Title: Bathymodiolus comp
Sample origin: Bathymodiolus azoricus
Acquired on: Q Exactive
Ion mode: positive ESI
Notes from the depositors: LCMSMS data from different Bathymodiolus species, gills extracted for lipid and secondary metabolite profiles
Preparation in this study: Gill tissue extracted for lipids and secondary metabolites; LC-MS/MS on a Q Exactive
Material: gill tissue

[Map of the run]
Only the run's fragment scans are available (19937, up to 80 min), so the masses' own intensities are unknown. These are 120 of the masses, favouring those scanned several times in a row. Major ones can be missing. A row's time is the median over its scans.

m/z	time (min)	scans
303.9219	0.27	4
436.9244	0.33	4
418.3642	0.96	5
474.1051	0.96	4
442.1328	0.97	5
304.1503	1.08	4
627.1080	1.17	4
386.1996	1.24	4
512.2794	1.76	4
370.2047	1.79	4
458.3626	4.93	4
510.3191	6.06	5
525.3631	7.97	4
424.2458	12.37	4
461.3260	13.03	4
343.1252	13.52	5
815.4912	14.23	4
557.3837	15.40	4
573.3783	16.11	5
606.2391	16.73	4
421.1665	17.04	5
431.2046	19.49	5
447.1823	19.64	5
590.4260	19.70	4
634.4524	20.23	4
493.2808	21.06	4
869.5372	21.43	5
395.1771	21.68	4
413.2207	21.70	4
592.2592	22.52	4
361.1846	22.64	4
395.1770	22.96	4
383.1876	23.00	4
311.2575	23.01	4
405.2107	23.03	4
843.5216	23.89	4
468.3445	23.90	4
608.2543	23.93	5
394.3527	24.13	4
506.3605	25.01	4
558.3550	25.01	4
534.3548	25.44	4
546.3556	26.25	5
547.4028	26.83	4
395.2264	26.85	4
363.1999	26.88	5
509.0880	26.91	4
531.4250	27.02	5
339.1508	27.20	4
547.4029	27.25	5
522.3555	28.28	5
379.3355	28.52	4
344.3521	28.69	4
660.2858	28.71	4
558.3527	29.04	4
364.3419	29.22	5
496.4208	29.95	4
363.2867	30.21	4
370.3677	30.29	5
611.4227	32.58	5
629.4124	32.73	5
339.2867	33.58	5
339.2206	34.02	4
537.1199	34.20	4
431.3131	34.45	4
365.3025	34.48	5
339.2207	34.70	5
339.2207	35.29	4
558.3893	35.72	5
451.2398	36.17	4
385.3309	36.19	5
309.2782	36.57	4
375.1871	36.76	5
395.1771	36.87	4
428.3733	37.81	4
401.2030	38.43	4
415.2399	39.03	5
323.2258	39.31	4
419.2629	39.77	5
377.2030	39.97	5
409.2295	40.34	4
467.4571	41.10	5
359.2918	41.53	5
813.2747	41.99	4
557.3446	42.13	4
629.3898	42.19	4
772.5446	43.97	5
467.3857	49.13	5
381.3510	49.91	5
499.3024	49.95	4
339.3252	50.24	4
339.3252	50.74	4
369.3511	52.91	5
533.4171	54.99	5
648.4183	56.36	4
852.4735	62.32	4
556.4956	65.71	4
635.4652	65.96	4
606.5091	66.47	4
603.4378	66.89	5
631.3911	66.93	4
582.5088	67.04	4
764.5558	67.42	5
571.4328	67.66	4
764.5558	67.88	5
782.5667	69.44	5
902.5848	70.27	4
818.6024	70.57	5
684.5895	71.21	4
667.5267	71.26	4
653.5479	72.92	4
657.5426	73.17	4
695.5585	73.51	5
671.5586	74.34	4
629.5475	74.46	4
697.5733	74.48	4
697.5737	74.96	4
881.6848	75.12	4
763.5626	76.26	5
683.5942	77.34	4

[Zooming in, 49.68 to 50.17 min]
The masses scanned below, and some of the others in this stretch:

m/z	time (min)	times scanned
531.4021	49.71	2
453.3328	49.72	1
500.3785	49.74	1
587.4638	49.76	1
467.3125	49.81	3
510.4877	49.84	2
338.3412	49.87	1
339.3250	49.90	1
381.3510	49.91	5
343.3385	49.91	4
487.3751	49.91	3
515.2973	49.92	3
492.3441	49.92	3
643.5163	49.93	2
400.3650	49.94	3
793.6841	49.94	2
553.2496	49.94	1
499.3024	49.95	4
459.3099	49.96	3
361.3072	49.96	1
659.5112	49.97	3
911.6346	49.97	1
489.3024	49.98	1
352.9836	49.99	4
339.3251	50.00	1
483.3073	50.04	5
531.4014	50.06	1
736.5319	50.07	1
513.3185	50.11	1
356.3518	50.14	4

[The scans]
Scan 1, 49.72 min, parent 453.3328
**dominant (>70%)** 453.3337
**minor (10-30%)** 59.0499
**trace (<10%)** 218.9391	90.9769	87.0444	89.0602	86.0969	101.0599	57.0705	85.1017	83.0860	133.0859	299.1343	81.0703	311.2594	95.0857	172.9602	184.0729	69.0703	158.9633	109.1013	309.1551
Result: By mass alone: 109.1013 C8H13+, 101.0599 C5H9O2+, 95.0857 C7H11+, 89.0602 C4H9O2+, 87.0444 C4H7O2+, 86.0969 C5H12N+, 85.1017 C6H13+, 83.0860 C6H11+, 81.0703 C6H9+, 69.0703 C5H9+, 59.0499 C3H7O+, 57.0705 C4H9+.

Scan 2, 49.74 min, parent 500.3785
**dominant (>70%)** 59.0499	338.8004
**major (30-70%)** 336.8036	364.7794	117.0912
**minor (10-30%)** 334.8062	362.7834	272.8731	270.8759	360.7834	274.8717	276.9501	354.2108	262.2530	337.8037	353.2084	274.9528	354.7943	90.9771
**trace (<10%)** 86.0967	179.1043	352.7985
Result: Ion formula probably C24H54NO9+. A better scan would help confirm this. Some main peaks are unassigned, so the spectrum may be mixed.

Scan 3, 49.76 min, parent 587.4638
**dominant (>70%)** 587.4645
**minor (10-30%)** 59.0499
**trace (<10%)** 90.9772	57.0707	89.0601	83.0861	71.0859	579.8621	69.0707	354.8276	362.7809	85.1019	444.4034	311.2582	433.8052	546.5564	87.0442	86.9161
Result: By mass alone: 89.0601 C4H9O2+, 87.0442 C4H7O2+, 85.1019 C6H13+, 83.0861 C6H11+, 71.0859 C5H11+, 69.0707 C5H9+, 59.0499 C3H7O+.

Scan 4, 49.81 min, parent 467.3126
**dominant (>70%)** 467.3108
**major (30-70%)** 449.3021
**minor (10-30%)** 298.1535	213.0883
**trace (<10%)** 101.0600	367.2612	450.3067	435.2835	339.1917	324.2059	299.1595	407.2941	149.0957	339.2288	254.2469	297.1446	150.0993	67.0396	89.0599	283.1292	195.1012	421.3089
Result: Ranked ion formulas (unconfirmed): C25H43N2O6+ 0.52. Top candidate: [M+H]+ of C25H42N2O6. If C25H43N2O6+: fragment formulas: 449.3021 C25H41N2O5+, 367.2612 C20H35N2O4+, 339.2288 C18H31N2O4+, 339.1917 C17H27N2O5+, 297.1446 C14H21N2O5+, 283.1292 C13H19N2O5+, 213.0883 C9H13N2O4+, 195.1012 C11H15O3+, 149.0957 C10H13O+, 101.0600 C5H9O2+.

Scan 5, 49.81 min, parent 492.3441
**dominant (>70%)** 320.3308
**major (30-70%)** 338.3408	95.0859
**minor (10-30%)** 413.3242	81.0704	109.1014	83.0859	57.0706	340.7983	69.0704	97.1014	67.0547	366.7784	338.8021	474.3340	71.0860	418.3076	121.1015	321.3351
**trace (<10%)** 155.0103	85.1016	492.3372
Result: The ion is C25H51NO6P+.

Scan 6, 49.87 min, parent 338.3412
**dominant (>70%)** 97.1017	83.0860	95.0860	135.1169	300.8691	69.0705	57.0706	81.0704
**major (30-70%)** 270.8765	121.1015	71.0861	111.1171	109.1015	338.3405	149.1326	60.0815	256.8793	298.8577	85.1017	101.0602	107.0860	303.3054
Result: Losses from the precursor: H2O + NH3 to 303.3054. Ranked ion formulas (unconfirmed): C22H44NO+ 0.82. Top candidate: [M+H]+ of C22H43NO. If C22H44NO+: fragments: 303.3054 C22H39+, 149.1326 C11H17+, 135.1169 C10H15+, 121.1015 C9H13+, 111.1171 C8H15+, 109.1015 C8H13+, 107.0860 C8H11+, 97.1017 C7H13+, 95.0860 C7H11+, 85.1017 C6H13+, 83.0860 C6H11+, 81.0704 C6H9+, 71.0861 C5H11+, 69.0705 C5H9+, 60.0815 C3H10N+, 57.0706 C4H9+.

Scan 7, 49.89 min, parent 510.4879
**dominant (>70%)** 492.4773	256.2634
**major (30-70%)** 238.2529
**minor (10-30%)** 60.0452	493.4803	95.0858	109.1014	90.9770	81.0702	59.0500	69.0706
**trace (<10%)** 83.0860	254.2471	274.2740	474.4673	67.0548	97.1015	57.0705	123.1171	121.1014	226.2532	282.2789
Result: A weak lead: Cer 32:1;O2, C32H63NO3, [M+H]+.
Assigned peaks: 492.4773 C32H62NO2+ | 474.4673 C32H60NO+ | 282.2789 C18H36NO+ | 274.2740 C16H36NO2+ | 256.2634 C16H34NO+ | 238.2529 C16H32N+ | 226.2532 C15H32N+ | 123.1171 C9H15+ | 121.1014 C9H13+ | 109.1014 C8H13+ | 97.1015 C7H13+ | 95.0858 C7H11+ | 83.0860 C6H11+ | 81.0702 C6H9+ | 69.0706 C5H9+ | 67.0548 C5H7+ | 60.0452 C2H6NO+ | 59.0500 C3H7O+ | 57.0705 C4H9+

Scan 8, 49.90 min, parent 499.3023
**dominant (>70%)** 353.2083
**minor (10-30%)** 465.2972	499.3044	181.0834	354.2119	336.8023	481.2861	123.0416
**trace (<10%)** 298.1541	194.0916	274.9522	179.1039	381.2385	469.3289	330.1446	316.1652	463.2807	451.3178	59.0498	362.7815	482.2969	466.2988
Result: Ion formula probably C28H44NaO6+.
Assigned peaks: 499.3044 C28H44NaO6+ (precursor) | 353.2083 C21H30NaO3+ | 181.0834 C8H14NaO3+ | 179.1039 C9H16NaO2+ | 123.0416 C5H8NaO2+ | 59.0498 C3H7O+

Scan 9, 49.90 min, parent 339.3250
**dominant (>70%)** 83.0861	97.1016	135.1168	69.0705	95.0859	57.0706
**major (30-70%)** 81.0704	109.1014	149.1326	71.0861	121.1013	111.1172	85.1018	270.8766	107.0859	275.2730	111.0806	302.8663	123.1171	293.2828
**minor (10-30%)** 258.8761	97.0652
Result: Likely formula C22H44O3 ([M+H-H2O]+, ion C22H43O2+).
Assigned peaks: 275.2730 C20H35+ | 149.1326 C11H17+ | 135.1168 C10H15+ | 123.1171 C9H15+ | 121.1013 C9H13+ | 111.1172 C8H15+ | 111.0806 C7H11O+ | 109.1014 C8H13+ | 107.0859 C8H11+ | 97.1016 C7H13+ | 97.0652 C6H9O+ | 95.0859 C7H11+ | 85.1018 C6H13+ | 83.0861 C6H11+ | 81.0704 C6H9+ | 71.0861 C5H11+ | 69.0705 C5H9+ | 57.0706 C4H9+

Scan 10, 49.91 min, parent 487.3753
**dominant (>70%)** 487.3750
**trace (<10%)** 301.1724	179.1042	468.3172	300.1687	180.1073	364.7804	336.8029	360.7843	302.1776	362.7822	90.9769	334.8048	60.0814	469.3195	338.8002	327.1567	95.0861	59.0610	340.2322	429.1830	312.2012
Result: By mass alone: 95.0861 C7H11+, 60.0814 C3H10N+, 59.0610 C2H7N2+.

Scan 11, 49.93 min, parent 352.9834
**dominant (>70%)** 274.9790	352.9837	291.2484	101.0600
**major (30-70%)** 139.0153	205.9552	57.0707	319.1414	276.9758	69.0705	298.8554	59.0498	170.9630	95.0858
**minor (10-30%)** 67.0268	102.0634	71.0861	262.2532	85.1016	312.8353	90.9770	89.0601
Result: By mass alone: 101.0600 C5H9O2+, 95.0858 C7H11+, 89.0601 C4H9O2+, 85.1016 C6H13+, 71.0861 C5H11+, 69.0705 C5H9+, 59.0498 C3H7O+.

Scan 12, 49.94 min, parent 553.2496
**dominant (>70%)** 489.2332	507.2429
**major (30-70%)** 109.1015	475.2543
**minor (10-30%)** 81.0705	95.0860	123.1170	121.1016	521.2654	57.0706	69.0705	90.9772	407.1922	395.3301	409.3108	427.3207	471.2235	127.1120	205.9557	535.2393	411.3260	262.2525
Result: Losses from the precursor: H2O to 535.2393, C6H10O4 to 407.1922. By mass alone: 127.1120 C8H15O+, 123.1170 C9H15+, 121.1016 C9H13+, 109.1015 C8H13+, 95.0860 C7H11+, 81.0705 C6H9+, 69.0705 C5H9+, 57.0706 C4H9+.

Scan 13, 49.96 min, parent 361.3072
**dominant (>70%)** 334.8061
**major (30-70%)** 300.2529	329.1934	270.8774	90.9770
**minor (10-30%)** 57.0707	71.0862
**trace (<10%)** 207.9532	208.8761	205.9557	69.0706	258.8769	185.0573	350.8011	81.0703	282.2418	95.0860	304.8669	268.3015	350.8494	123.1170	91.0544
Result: The ion is C22H42NaO2+. This ion alone may not settle the call. Some main peaks are unassigned, so the spectrum may be mixed.

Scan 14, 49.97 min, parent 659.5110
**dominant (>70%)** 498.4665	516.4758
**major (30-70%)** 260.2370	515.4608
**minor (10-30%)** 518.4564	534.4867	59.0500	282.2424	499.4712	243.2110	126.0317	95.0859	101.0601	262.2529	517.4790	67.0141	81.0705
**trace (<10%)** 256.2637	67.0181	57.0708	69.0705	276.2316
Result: By mass alone: 101.0601 C5H9O2+, 95.0859 C7H11+, 81.0705 C6H9+, 69.0705 C5H9+, 67.0181 C4H3O+.

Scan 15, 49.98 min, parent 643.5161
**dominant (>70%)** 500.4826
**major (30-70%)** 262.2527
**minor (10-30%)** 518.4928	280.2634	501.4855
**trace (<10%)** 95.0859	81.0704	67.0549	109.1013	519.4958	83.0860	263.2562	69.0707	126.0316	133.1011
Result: [M+H]+ of C36H71N2O5P; a weak lead is CCCCCCCCCC=CCCC=CC(O)C(COP(=O)(O)CCN)NC(=O)CCCCCCCCCCCCCCC or something close to it.
Chance of each structure for C36H71N2O5P [M+H]+: CCCCCCCCCC=CCCC=CC(O)C(COP(=O)(O)CCN)NC(=O)CCCCCCCCCCCCCCC 0.38 | other 0.62
Assigned peaks: 518.4928 C34H64NO2+ | 500.4826 C34H62NO+ | 280.2634 C18H34NO+ | 262.2527 C18H32N+ | 109.1013 C8H13+ | 95.0859 C7H11+ | 83.0860 C6H11+ | 81.0704 C6H9+ | 69.0707 C5H9+ | 67.0549 C5H7+

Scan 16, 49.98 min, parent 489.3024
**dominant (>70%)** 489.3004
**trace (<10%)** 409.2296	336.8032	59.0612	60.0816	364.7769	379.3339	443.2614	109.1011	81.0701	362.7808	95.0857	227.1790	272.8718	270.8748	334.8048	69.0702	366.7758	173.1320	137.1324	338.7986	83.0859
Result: Losses from the precursor: C2H6O to 443.2614. By mass alone: 137.1324 C10H17+, 109.1011 C8H13+, 95.0857 C7H11+, 83.0859 C6H11+, 81.0701 C6H9+, 69.0702 C5H9+.

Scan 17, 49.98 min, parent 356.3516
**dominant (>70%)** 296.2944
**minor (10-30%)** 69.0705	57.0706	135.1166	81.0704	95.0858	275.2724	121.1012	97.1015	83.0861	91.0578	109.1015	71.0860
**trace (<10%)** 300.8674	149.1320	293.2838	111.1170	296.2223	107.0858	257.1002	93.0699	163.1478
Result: The ion is C22H46NO2+.
Assigned peaks: 293.2838 C20H37O+ | 163.1478 C12H19+ | 149.1320 C11H17+ | 135.1166 C10H15+ | 121.1012 C9H13+ | 111.1170 C8H15+ | 109.1015 C8H13+ | 107.0858 C8H11+ | 97.1015 C7H13+ | 95.0858 C7H11+ | 93.0699 C7H9+ | 83.0861 C6H11+ | 81.0704 C6H9+ | 71.0860 C5H11+ | 69.0705 C5H9+ | 57.0706 C4H9+

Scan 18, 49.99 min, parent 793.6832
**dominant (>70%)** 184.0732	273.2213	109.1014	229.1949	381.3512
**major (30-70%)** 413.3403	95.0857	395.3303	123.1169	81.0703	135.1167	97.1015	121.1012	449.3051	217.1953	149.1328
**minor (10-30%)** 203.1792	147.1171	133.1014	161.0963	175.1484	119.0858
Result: By mass alone: 149.1328 C11H17+, 147.1171 C11H15+, 135.1167 C10H15+, 133.1014 C10H13+, 123.1169 C9H15+, 121.1012 C9H13+, 119.0858 C9H11+, 109.1014 C8H13+, 97.1015 C7H13+, 95.0857 C7H11+, 81.0703 C6H9+.

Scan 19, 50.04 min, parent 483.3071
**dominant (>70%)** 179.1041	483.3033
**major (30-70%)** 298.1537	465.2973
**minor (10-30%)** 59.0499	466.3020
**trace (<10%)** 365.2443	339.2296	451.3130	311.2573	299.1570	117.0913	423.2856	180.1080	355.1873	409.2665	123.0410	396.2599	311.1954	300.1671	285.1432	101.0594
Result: Losses from the precursor: H2O to 465.2973. By mass alone: 117.0913 C6H13O2+, 59.0499 C3H7O+.

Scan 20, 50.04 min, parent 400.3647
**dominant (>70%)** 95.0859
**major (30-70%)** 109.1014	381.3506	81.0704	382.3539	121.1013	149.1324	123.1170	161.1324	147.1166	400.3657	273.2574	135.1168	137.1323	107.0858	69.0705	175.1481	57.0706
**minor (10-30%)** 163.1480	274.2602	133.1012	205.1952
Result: By mass alone: 163.1480 C12H19+, 161.1324 C12H17+, 149.1324 C11H17+, 137.1323 C10H17+, 135.1168 C10H15+, 133.1012 C10H13+, 123.1170 C9H15+, 121.1013 C9H13+, 109.1014 C8H13+, 107.0858 C8H11+, 95.0859 C7H11+, 81.0704 C6H9+, 69.0705 C5H9+, 57.0706 C4H9+.

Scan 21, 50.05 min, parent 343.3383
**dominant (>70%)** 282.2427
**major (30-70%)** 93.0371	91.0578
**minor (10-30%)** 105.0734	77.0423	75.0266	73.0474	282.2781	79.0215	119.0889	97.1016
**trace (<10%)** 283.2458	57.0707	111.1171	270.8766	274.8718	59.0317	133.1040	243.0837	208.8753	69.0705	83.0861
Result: By mass alone: 111.1171 C8H15+, 97.1016 C7H13+, 83.0861 C6H11+, 69.0705 C5H9+.

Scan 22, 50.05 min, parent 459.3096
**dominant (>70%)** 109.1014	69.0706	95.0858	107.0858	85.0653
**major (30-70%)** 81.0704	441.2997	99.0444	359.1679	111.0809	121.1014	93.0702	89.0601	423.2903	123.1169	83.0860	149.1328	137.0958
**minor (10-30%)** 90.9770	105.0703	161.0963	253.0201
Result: The ion is C28H43O5+.
Assigned peaks: 441.2997 C28H41O4+ | 423.2903 C28H39O3+ | 161.0963 C11H13O+ | 149.1328 C11H17+ | 137.0958 C9H13O+ | 123.1169 C9H15+ | 121.1014 C9H13+ | 111.0809 C7H11O+ | 109.1014 C8H13+ | 107.0858 C8H11+ | 105.0703 C8H9+ | 99.0444 C5H7O2+ | 95.0858 C7H11+ | 93.0702 C7H9+ | 85.0653 C5H9O+ | 83.0860 C6H11+ | 81.0704 C6H9+ | 69.0706 C5H9+

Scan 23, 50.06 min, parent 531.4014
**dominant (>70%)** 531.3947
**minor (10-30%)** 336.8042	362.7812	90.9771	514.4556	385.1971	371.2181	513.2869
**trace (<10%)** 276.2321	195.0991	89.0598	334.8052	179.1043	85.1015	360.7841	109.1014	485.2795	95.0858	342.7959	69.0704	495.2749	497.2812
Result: By mass alone: 109.1014 C8H13+, 95.0858 C7H11+, 89.0598 C4H9O2+, 85.1015 C6H13+, 69.0704 C5H9+.

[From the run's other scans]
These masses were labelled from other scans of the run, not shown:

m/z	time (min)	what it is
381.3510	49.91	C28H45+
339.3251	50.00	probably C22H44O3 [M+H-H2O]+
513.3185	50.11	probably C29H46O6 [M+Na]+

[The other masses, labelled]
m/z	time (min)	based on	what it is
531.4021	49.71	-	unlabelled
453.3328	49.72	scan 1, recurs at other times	unlabelled (perhaps background, or a peak's tail)
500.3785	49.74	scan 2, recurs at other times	tentatively C24H54NO9+ (the spectrum may be mixed) (perhaps background, or a peak's tail)
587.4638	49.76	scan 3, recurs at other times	unlabelled (perhaps background, or a peak's tail)
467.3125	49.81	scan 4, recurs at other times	unlabelled (perhaps background, or a peak's tail)
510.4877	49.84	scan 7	tentatively Cer 32:1;O2, C32H63NO3 [M+H]+
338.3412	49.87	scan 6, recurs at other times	unlabelled (perhaps background, or a peak's tail)
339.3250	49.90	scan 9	probably C22H44O3 [M+H-H2O]+
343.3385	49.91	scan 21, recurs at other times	unlabelled (perhaps background, or a peak's tail)
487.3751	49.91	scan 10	unlabelled
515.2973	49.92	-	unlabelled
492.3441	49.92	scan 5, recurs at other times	probably C25H51NO6P+ (perhaps background, or a peak's tail)
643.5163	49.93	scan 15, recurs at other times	tentatively CCCCCCCCCC=CCCC=CC(O)C(COP(=O)(O)CCN)NC(=O)CCCCCCCCCCCCCCC or an isomer, C36H71N2O5P [M+H]+ (perhaps background, or a peak's tail)
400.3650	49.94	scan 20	unlabelled
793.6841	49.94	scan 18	unlabelled
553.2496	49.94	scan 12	unlabelled
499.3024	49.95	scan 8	tentatively C28H44NaO6+
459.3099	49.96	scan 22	C28H43O5+
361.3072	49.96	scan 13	probably C22H42NaO2+ (the spectrum may be mixed)
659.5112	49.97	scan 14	unlabelled
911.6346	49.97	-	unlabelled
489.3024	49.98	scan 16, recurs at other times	unlabelled (perhaps background, or a peak's tail)
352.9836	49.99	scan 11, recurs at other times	unlabelled (perhaps background, or a peak's tail)
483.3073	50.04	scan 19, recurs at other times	unlabelled (perhaps background, or a peak's tail)
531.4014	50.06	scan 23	unlabelled
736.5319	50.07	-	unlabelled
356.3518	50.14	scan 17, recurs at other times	C22H46NO2+ (perhaps background, or a peak's tail)